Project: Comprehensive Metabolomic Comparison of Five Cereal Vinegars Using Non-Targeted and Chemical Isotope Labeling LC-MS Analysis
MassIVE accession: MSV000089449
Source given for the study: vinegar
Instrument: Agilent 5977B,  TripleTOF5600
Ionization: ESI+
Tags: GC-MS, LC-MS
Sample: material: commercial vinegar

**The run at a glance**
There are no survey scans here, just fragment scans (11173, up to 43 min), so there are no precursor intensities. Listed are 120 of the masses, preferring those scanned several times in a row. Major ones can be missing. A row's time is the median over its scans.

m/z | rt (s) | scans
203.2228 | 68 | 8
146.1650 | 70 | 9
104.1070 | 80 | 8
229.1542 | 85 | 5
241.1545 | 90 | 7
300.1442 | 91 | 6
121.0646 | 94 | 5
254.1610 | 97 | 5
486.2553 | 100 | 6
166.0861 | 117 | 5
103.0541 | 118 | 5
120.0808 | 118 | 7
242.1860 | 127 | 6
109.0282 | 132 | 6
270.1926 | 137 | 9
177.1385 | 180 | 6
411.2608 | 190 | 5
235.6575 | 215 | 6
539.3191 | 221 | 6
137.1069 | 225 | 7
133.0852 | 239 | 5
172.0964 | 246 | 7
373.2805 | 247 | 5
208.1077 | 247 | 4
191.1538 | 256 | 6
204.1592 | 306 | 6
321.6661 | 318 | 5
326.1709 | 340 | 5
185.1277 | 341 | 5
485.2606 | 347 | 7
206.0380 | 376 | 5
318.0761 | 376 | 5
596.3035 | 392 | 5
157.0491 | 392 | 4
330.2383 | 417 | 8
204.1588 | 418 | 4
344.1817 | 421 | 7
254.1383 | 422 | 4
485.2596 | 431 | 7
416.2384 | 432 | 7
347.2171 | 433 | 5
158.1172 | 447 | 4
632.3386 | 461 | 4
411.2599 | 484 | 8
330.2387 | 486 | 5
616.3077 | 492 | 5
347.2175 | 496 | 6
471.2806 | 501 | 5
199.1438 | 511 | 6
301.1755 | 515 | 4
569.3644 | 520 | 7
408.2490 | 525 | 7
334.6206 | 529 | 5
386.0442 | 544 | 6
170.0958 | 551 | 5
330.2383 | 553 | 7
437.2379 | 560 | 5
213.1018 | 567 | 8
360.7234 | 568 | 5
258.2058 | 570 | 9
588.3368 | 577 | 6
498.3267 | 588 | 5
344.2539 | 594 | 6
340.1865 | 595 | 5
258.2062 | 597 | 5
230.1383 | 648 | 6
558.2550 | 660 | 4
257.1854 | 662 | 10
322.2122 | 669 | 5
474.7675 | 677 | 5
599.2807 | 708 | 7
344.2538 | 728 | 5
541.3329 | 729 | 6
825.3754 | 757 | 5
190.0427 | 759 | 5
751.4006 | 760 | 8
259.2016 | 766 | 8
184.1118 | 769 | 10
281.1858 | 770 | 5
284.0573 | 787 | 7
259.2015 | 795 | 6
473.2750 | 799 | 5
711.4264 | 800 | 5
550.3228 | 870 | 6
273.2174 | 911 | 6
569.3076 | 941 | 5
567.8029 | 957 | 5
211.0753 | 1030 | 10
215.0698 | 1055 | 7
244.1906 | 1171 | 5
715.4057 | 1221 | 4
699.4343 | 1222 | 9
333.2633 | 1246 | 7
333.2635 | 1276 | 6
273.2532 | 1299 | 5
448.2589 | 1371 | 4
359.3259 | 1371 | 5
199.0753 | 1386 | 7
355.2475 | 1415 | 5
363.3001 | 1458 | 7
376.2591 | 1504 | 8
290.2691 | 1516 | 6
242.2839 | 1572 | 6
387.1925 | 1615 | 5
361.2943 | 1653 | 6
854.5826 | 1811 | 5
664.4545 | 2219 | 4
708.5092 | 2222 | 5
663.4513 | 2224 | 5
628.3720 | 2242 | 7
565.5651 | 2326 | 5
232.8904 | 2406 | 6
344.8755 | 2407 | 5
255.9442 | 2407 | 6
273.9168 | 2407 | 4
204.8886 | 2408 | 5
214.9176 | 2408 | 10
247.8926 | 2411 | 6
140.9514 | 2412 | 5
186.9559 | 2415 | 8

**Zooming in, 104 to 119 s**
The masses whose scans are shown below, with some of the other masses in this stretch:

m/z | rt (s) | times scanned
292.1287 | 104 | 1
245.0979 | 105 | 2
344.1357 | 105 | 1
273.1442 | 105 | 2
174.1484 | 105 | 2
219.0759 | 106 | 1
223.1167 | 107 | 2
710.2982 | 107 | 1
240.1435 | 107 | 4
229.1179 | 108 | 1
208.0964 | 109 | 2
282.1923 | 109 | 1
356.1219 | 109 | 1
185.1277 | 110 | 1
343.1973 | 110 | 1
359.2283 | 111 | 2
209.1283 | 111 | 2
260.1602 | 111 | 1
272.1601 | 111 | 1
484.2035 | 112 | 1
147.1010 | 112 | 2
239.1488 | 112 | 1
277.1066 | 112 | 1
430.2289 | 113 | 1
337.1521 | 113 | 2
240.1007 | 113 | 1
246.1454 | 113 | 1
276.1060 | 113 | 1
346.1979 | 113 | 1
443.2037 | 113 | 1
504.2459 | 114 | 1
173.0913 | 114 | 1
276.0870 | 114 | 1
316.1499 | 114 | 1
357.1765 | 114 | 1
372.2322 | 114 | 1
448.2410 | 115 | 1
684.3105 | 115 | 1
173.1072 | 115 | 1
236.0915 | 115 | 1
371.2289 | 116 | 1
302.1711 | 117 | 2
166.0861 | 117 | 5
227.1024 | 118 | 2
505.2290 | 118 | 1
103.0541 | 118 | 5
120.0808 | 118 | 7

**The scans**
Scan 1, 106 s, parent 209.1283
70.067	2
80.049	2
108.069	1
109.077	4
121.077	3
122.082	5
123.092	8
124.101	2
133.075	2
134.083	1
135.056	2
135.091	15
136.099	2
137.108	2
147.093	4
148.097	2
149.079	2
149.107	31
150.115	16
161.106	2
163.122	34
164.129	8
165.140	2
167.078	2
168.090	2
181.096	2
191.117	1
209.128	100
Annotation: Ion formula C11H17N2O2+; adduct and structure open. Confidence 1.00.
Peak assignments: 80.049 C5H6N+ | 109.077 C6H9N2+ | 121.077 C7H9N2+ (C4H8O2 lost) | 123.092 C7H11N2+ (C4H6O2 lost) | 133.075 C8H9N2+ (C3H8O2 lost) | 135.056 C7H7N2O+ (C4H10O lost) | 135.091 C8H11N2+ (C3H6O2 lost) | 137.108 C8H13N2+ (C3H4O2 lost) | 147.093 C9H11N2+ (C2H6O2 lost) | 149.107 C9H13N2+ (C2H4O2 lost) | 150.115 C9H14N2+• | 163.122 C10H15N2+ (CH2O2 lost) | 165.140 C10H17N2+ (CO2 lost) | 209.128 C11H17N2O2+ (precursor)

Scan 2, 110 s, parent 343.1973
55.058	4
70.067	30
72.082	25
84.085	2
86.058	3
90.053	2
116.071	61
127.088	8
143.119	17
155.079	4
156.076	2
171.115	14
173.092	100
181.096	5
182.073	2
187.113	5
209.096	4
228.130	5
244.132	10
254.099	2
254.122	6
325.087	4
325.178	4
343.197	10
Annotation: Ion C15H27N4O5+, likely [M+H]+ of C15H26N4O5; structure open. Confidence 0.92. Likely class: Polypeptides.
Peak assignments: 72.082 C4H10N+ | 116.071 C5H10NO2+ | 143.119 C7H15N2O+ | 173.092 C7H13N2O3+ | 181.096 C9H13N2O2+ | 187.113 C13H15O+ | 343.197 C15H27N4O5+ (precursor)

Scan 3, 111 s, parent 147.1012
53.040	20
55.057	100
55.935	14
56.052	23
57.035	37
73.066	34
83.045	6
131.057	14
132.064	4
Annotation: Ion C7H15O3+, likely [M+H]+ of C7H14O3; structure open. Some main peaks are unassigned, so the spectrum may be mixed.

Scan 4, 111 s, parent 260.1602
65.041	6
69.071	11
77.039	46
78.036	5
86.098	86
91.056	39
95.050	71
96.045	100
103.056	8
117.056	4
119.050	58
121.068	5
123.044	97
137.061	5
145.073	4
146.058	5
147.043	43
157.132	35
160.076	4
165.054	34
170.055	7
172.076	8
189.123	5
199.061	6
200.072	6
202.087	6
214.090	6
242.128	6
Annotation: Ion C11H22N3O4+, likely [M+H]+ of C11H21N3O4; structure open. Confidence 0.98.
Peak assignments: 69.071 C5H9+ | 77.039 C6H5+ | 91.056 C7H7+ | 95.050 C6H7O+ | 96.045 C5H6NO+ | 119.050 C8H7O+ | 123.044 C7H7O2+ | 160.076 C10H10NO+ | 189.123 C8H17N2O3+ (C3H5NO lost)

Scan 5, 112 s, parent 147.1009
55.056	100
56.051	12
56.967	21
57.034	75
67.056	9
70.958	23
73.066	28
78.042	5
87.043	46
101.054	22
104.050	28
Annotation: Ion formula C7H15O3+; adduct and structure open.

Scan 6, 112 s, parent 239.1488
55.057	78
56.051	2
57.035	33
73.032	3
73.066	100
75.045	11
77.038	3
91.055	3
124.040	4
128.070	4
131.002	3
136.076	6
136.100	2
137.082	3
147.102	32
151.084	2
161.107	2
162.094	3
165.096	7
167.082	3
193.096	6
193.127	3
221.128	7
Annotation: Ion C10H23O6+, likely [M+H]+ of C10H22O6; structure open. Confidence 0.97. Likely class: Glycerolipids.
Possible structures for C10H22O6 [M+H]+ (probability): 3-[4-(2,3-dihydroxypropoxy)butoxy]propane-1,2-diol, OCC(O)COCCCCOCC(O)CO: 43% | CC(COC(CO)CO)COC(CO)CO: 7% | CC(COCC(O)CO)COCC(O)CO: 4% | 3-[2-hydroxy-3-(2-hydroxybutoxy)propoxy]propane-1,2-diol, CCC(O)COCC(O)COCC(O)CO: 3% | something else: 43%
Peak assignments: 73.066 C4H9O+ | 75.045 C3H7O2+ | 147.102 C7H15O3+ (C3H8O3 lost)

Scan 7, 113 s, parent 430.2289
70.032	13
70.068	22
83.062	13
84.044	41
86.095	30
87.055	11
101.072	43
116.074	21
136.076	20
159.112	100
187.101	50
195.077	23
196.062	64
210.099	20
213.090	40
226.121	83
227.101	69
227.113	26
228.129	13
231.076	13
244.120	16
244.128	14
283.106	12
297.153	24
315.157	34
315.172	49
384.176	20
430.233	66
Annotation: Ion C18H32N5O7+, likely [M+H]+ of C18H31N5O7; structure open. Confidence 0.94.
Peak assignments: 84.044 C4H6NO+ | 87.055 C3H7N2O+ | 101.072 C4H9N2O+ | 136.076 C8H10NO+ | 195.077 C9H11N2O3+ | 210.099 C8H12N5O2+ | 228.129 C5H18N5O5+ | 244.120 C11H18NO5+ | 244.128 C10H18N3O4+ | 315.157 C14H23N2O6+ | 315.172 C16H21N5O2+• | 384.176 C17H26N3O7+ (CH6N2 lost) | 430.233 C18H32N5O7+ (precursor)

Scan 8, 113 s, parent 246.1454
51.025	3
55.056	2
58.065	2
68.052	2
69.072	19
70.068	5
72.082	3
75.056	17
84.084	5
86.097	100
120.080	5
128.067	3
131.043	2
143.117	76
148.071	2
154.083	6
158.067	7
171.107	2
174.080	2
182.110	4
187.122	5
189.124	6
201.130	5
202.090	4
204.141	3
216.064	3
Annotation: Ion C10H20N3O4+, likely [M+H]+ of C10H19N3O4; structure open. Confidence 0.90. Likely class: Carboxylic acids and derivatives.
Possible structures for C10H19N3O4 [M+H]+ (probability): Gly-Leu-Gly, CC(C)CC(NC(=O)CN)C(=O)NCC(=O)O: 18% | Gly-Gly-Ile, CCC(C)C(NC(=O)CNC(=O)CN)C(=O)O: 11% | something else: 71%
Peak assignments: 75.056 C2H7N2O+ | 86.097 C5H12N+ | 120.080 C8H10N+ | 143.117 C7H15N2O+ | 154.083 C3H12N3O4+ (C7H8 lost) | 189.124 C8H17N2O3+ (C2H3NO lost)

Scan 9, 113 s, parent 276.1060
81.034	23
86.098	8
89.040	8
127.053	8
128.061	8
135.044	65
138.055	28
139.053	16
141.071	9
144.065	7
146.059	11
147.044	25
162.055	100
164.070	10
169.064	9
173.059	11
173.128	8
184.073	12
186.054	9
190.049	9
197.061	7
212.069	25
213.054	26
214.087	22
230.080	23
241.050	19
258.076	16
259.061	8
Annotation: Likely calcium adduct ion: CaC6H21N4O4Na+. Confidence 0.60.

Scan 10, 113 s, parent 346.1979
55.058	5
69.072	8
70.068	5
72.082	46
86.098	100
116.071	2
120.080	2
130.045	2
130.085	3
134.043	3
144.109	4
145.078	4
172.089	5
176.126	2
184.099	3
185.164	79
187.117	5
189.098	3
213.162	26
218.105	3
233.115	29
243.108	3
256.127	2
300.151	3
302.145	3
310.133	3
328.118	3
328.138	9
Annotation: [M+H]+ of C15H27N3O6; a weak lead is Leu-Asp-Val, CC(C)CC(N)C(=O)NC(CC(=O)O)C(=O)NC(C(=O)O)C(C)C or something close to it. Confidence 0.50. Likely class: Polypeptides.
Peak assignments: 72.082 C4H10N+ | 86.098 C5H12N+ | 185.164 C10H21N2O+ | 233.115 C9H17N2O5+

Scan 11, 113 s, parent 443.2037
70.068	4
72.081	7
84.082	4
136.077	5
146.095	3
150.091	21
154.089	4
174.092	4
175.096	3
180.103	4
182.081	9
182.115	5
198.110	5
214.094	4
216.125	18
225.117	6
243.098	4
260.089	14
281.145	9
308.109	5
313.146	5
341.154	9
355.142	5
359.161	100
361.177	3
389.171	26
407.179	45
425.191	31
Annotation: Ion C20H31N2O9+, likely [M+H]+ of C20H30N2O9; structure open. Confidence 0.82. Likely class: Carboxylic acids and derivatives.
Possible structures for C20H30N2O9 [M+H]+ (probability): CC(C)C(NCC1(O)OCC(O)C(O)C1O)C(=O)NC(Cc1ccc(O)cc1)C(=O)O: 10% | CC(C)C(NCC(=O)C(O)C(O)C(O)CO)C(=O)NC(Cc1ccc(O)cc1)C(=O)O (in silico): 6% | something else: 84%
Peak assignments: 72.081 C4H10N+ | 136.077 C8H10NO+ | 150.091 C9H12NO+ | 182.081 C9H12NO3+ | 216.125 C13H16N2O+• | 260.089 C11H16O7+• | 313.146 C19H21O4+ | 341.154 C12H25N2O9+ | 359.161 C19H23N2O5+ | 389.171 C20H25N2O6+ (3 H2O lost) | 407.179 C20H27N2O7+ (2 H2O lost) | 425.191 C20H29N2O8+ (H2O lost)

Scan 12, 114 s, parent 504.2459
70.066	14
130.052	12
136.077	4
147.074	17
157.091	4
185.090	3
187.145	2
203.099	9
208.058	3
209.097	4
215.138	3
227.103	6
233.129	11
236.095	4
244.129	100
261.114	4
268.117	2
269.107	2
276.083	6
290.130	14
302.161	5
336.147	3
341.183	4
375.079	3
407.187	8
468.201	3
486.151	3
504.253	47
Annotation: Ion C24H34N5O7+, likely [M+H]+ of C24H33N5O7; structure open. Confidence 0.92. Likely class: Polypeptides.
Possible structures for C24H33N5O7 [M+H]+ (probability): NC(=O)CCC(NC(=O)C1CCCN1C(=O)C(Cc1ccc(O)cc1)NC(=O)C1CCCN1)C(=O)O (in silico): 23% | something else: 77%
Peak assignments: 70.066 C4H8N+ | 130.052 C8H6N2+• | 209.097 C15H13O+ | 227.103 C10H15N2O4+ | 233.129 C13H17N2O2+ | 244.129 C10H18N3O4+ | 290.130 C20H18O2+•

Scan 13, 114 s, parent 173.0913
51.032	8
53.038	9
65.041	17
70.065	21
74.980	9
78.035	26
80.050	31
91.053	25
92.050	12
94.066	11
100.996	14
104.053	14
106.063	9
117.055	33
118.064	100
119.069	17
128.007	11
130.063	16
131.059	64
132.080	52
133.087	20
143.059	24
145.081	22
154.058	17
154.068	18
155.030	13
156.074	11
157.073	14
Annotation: Best ion formula, uncertain: C7H13N2O3+.

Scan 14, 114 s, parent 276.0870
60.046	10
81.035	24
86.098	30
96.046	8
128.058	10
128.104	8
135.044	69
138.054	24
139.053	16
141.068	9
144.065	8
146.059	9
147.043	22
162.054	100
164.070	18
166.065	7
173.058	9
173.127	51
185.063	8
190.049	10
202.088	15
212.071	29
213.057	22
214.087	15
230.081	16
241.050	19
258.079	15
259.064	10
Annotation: Ion C14H14NO5+, likely [M+H]+ of C14H13NO5; structure open. Confidence 0.91.
Peak assignments: 81.035 C5H5O+ | 135.044 C8H7O2+ | 138.054 C7H8NO2+ | 144.065 C6H10NO3+ | 147.043 C9H7O2+ | 162.054 C9H8NO2+ | 164.070 C9H10NO2+ | 166.065 C12H8N+ | 190.049 C10H8NO3+ (C4H6O2 lost) | 202.088 C12H12NO2+ (C2H2O3 lost) | 212.071 C13H10NO2+ (CH2O2 + H2O lost) | 214.087 C13H12NO2+ (CH2O3 lost) | 230.081 C13H12NO3+ (CH2O2 lost) | 241.050 C14H9O4+ (H2O + NH3 lost)

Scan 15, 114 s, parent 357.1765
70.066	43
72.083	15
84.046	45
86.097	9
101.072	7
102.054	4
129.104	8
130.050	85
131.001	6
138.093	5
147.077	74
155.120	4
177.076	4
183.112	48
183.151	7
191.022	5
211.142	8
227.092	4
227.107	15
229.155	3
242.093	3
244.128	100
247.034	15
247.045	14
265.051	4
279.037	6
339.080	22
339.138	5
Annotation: Ion C15H25N4O6+, likely [M+H]+ of C15H24N4O6; structure open. Confidence 0.98.
Peak assignments: 86.097 C5H12N+ | 101.072 C4H9N2O+ | 130.050 C5H8NO3+ | 147.077 C5H11N2O3+ | 177.076 C7H13O5+ | 183.112 C9H15N2O2+ | 183.151 C10H19N2O+ | 227.107 C13H13N3O+• | 244.128 C10H18N3O4+

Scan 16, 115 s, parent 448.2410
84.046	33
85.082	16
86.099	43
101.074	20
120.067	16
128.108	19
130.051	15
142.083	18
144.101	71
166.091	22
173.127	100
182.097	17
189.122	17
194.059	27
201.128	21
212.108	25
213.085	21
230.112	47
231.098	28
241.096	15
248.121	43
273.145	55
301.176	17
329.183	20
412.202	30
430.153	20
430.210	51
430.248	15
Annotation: Best ion formula, uncertain: C18H34N5O8+. Another ion of the same compound would help confirm this. Confidence 0.51.
Peak assignments: 120.067 C4H10NO3+ | 128.108 C7H14NO+ | 130.051 C5H8NO3+ | 144.101 C7H14NO2+ | 182.097 C13H12N+ | 201.128 C14H17O+ | 212.108 C14H14NO+ | 231.098 C9H15N2O5+ | 273.145 C12H21N2O5+ | 301.176 C14H25N2O5+ | 329.183 C14H25N4O5+

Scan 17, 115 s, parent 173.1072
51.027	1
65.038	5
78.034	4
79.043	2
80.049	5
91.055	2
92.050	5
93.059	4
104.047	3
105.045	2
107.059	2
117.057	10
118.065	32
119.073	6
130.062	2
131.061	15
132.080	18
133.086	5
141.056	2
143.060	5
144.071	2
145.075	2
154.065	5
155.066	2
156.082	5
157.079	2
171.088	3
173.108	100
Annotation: Ion formula C11H13N2+; adduct and structure open. Confidence 0.99.
Peak assignments: 65.038 C5H5+ | 78.034 C5H4N+ (C6H9N lost) | 80.049 C5H6N+ (C6H7N lost) | 91.055 C7H7+ (C4H6N2 lost) | 92.050 C6H6N+ (C5H7N lost) | 105.045 C6H5N2+ (C5H8 lost) | 107.059 C6H7N2+ (C5H6 lost) | 117.057 C8H7N+• | 118.065 C8H8N+ (C3H5N lost) | 119.073 C8H9N+• | 131.061 C8H7N2+ (C3H6 lost) | 132.080 C9H10N+ (C2H3N lost) | 143.060 C9H7N2+ (C2H6 lost) | 156.082 C11H10N+ (NH3 lost) | 173.108 C11H13N2+ (precursor)

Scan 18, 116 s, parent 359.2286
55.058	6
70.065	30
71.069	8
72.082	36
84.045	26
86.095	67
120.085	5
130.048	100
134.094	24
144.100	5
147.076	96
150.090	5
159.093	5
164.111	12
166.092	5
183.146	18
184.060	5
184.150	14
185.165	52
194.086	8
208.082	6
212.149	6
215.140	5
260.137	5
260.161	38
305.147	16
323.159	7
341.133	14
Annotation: Ion C16H31N4O5+, likely [M+H]+ of C16H30N4O5; structure open. Confidence 0.94. Likely class: Polypeptides.
Possible structures for C16H30N4O5 [M+H]+ (probability): Val-Leu-Gln, CC(C)CC(NC(=O)C(N)C(C)C)C(=O)NC(CCC(N)=O)C(=O)O: 21% | Val-Ile-Gln, CCC(C)C(NC(=O)C(N)C(C)C)C(=O)NC(CCC(N)=O)C(=O)O: 12% | something else: 67%
Peak assignments: 70.065 C4H8N+ | 72.082 C4H10N+ | 84.045 C4H6NO+ | 147.076 C5H11N2O3+ | 159.093 C10H11N2+ | 184.060 C8H10NO4+ | 185.165 C10H21N2O+ | 215.140 C10H19N2O3+ | 260.161 C11H22N3O4+ (C5H9NO lost)

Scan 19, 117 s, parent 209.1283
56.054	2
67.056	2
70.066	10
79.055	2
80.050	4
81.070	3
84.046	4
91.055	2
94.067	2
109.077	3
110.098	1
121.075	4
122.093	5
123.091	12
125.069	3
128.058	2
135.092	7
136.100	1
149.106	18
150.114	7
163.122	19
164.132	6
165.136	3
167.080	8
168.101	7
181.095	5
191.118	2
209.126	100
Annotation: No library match. No confident formula. Neutral losses: H2O to 191.118, CH2O2 to 163.122. By mass alone: 110.098 C7H12N+, 109.077 C6H9N2+, 91.055 C7H7+, 81.070 C6H9+, 80.050 C5H6N+, 79.055 C6H7+, 70.066 C4H8N+.

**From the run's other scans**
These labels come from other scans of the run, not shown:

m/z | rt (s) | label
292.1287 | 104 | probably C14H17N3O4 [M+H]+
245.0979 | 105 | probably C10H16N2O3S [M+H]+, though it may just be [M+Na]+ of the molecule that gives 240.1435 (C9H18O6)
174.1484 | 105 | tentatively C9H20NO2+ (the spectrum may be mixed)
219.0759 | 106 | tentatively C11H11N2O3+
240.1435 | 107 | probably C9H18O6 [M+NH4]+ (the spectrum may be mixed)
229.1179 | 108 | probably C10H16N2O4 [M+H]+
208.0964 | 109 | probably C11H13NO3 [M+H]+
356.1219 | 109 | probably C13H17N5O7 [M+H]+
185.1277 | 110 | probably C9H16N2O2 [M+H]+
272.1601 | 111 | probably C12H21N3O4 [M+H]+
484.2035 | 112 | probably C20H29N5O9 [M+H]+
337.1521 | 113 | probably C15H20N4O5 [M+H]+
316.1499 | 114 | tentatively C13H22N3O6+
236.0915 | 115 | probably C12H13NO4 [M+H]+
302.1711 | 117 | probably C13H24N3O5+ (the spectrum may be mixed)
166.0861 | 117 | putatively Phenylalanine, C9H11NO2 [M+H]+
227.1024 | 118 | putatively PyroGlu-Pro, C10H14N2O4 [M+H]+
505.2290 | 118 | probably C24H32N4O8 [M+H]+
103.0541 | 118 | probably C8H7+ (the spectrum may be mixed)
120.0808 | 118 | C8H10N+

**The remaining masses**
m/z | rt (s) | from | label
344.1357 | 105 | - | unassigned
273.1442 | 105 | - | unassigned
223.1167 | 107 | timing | probably [M+H]+ of the molecule that gives 240.1435 (C9H18O6)
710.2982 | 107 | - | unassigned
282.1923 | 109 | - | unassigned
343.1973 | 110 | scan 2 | probably C15H26N4O5 [M+H]+
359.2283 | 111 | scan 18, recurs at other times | probably C16H30N4O5 [M+H]+ (perhaps background, or a peak's tail)
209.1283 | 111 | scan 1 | C11H17N2O2+
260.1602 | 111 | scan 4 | probably C11H21N3O4 [M+H]+
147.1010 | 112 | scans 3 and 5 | probably C7H14O3 [M+H]+ (the spectrum may be mixed)
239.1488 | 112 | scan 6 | probably C10H22O6 [M+H]+
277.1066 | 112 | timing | probably [M+K]+ of the molecule that gives 239.1488 (C10H22O6)
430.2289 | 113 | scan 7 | probably C18H31N5O7 [M+H]+
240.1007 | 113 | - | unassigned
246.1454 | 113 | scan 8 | probably C10H19N3O4 [M+H]+
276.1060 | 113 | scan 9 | probably a calcium adduct ion
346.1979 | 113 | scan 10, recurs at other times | tentatively Leu-Asp-Val or an isomer, C15H27N3O6 [M+H]+ (perhaps background, or a peak's tail)
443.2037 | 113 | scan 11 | probably C20H30N2O9 [M+H]+
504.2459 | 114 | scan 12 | probably C24H33N5O7 [M+H]+
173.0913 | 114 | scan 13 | tentatively C7H13N2O3+
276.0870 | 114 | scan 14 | probably C14H13NO5 [M+H]+
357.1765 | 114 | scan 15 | probably C15H24N4O6 [M+H]+
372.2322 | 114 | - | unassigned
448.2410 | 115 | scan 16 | tentatively C18H34N5O8+
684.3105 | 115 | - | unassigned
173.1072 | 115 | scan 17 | C11H13N2+
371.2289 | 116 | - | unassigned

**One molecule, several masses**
- At 107 s, 2 masses probably come from one molecule, C9H18O6: 240.1435 [M+NH4]+ and 223.1167 [M+H]+.
- At 112 s, 2 masses probably come from one molecule, C10H22O6: 239.1488 [M+H]+ and 277.1066 [M+K]+.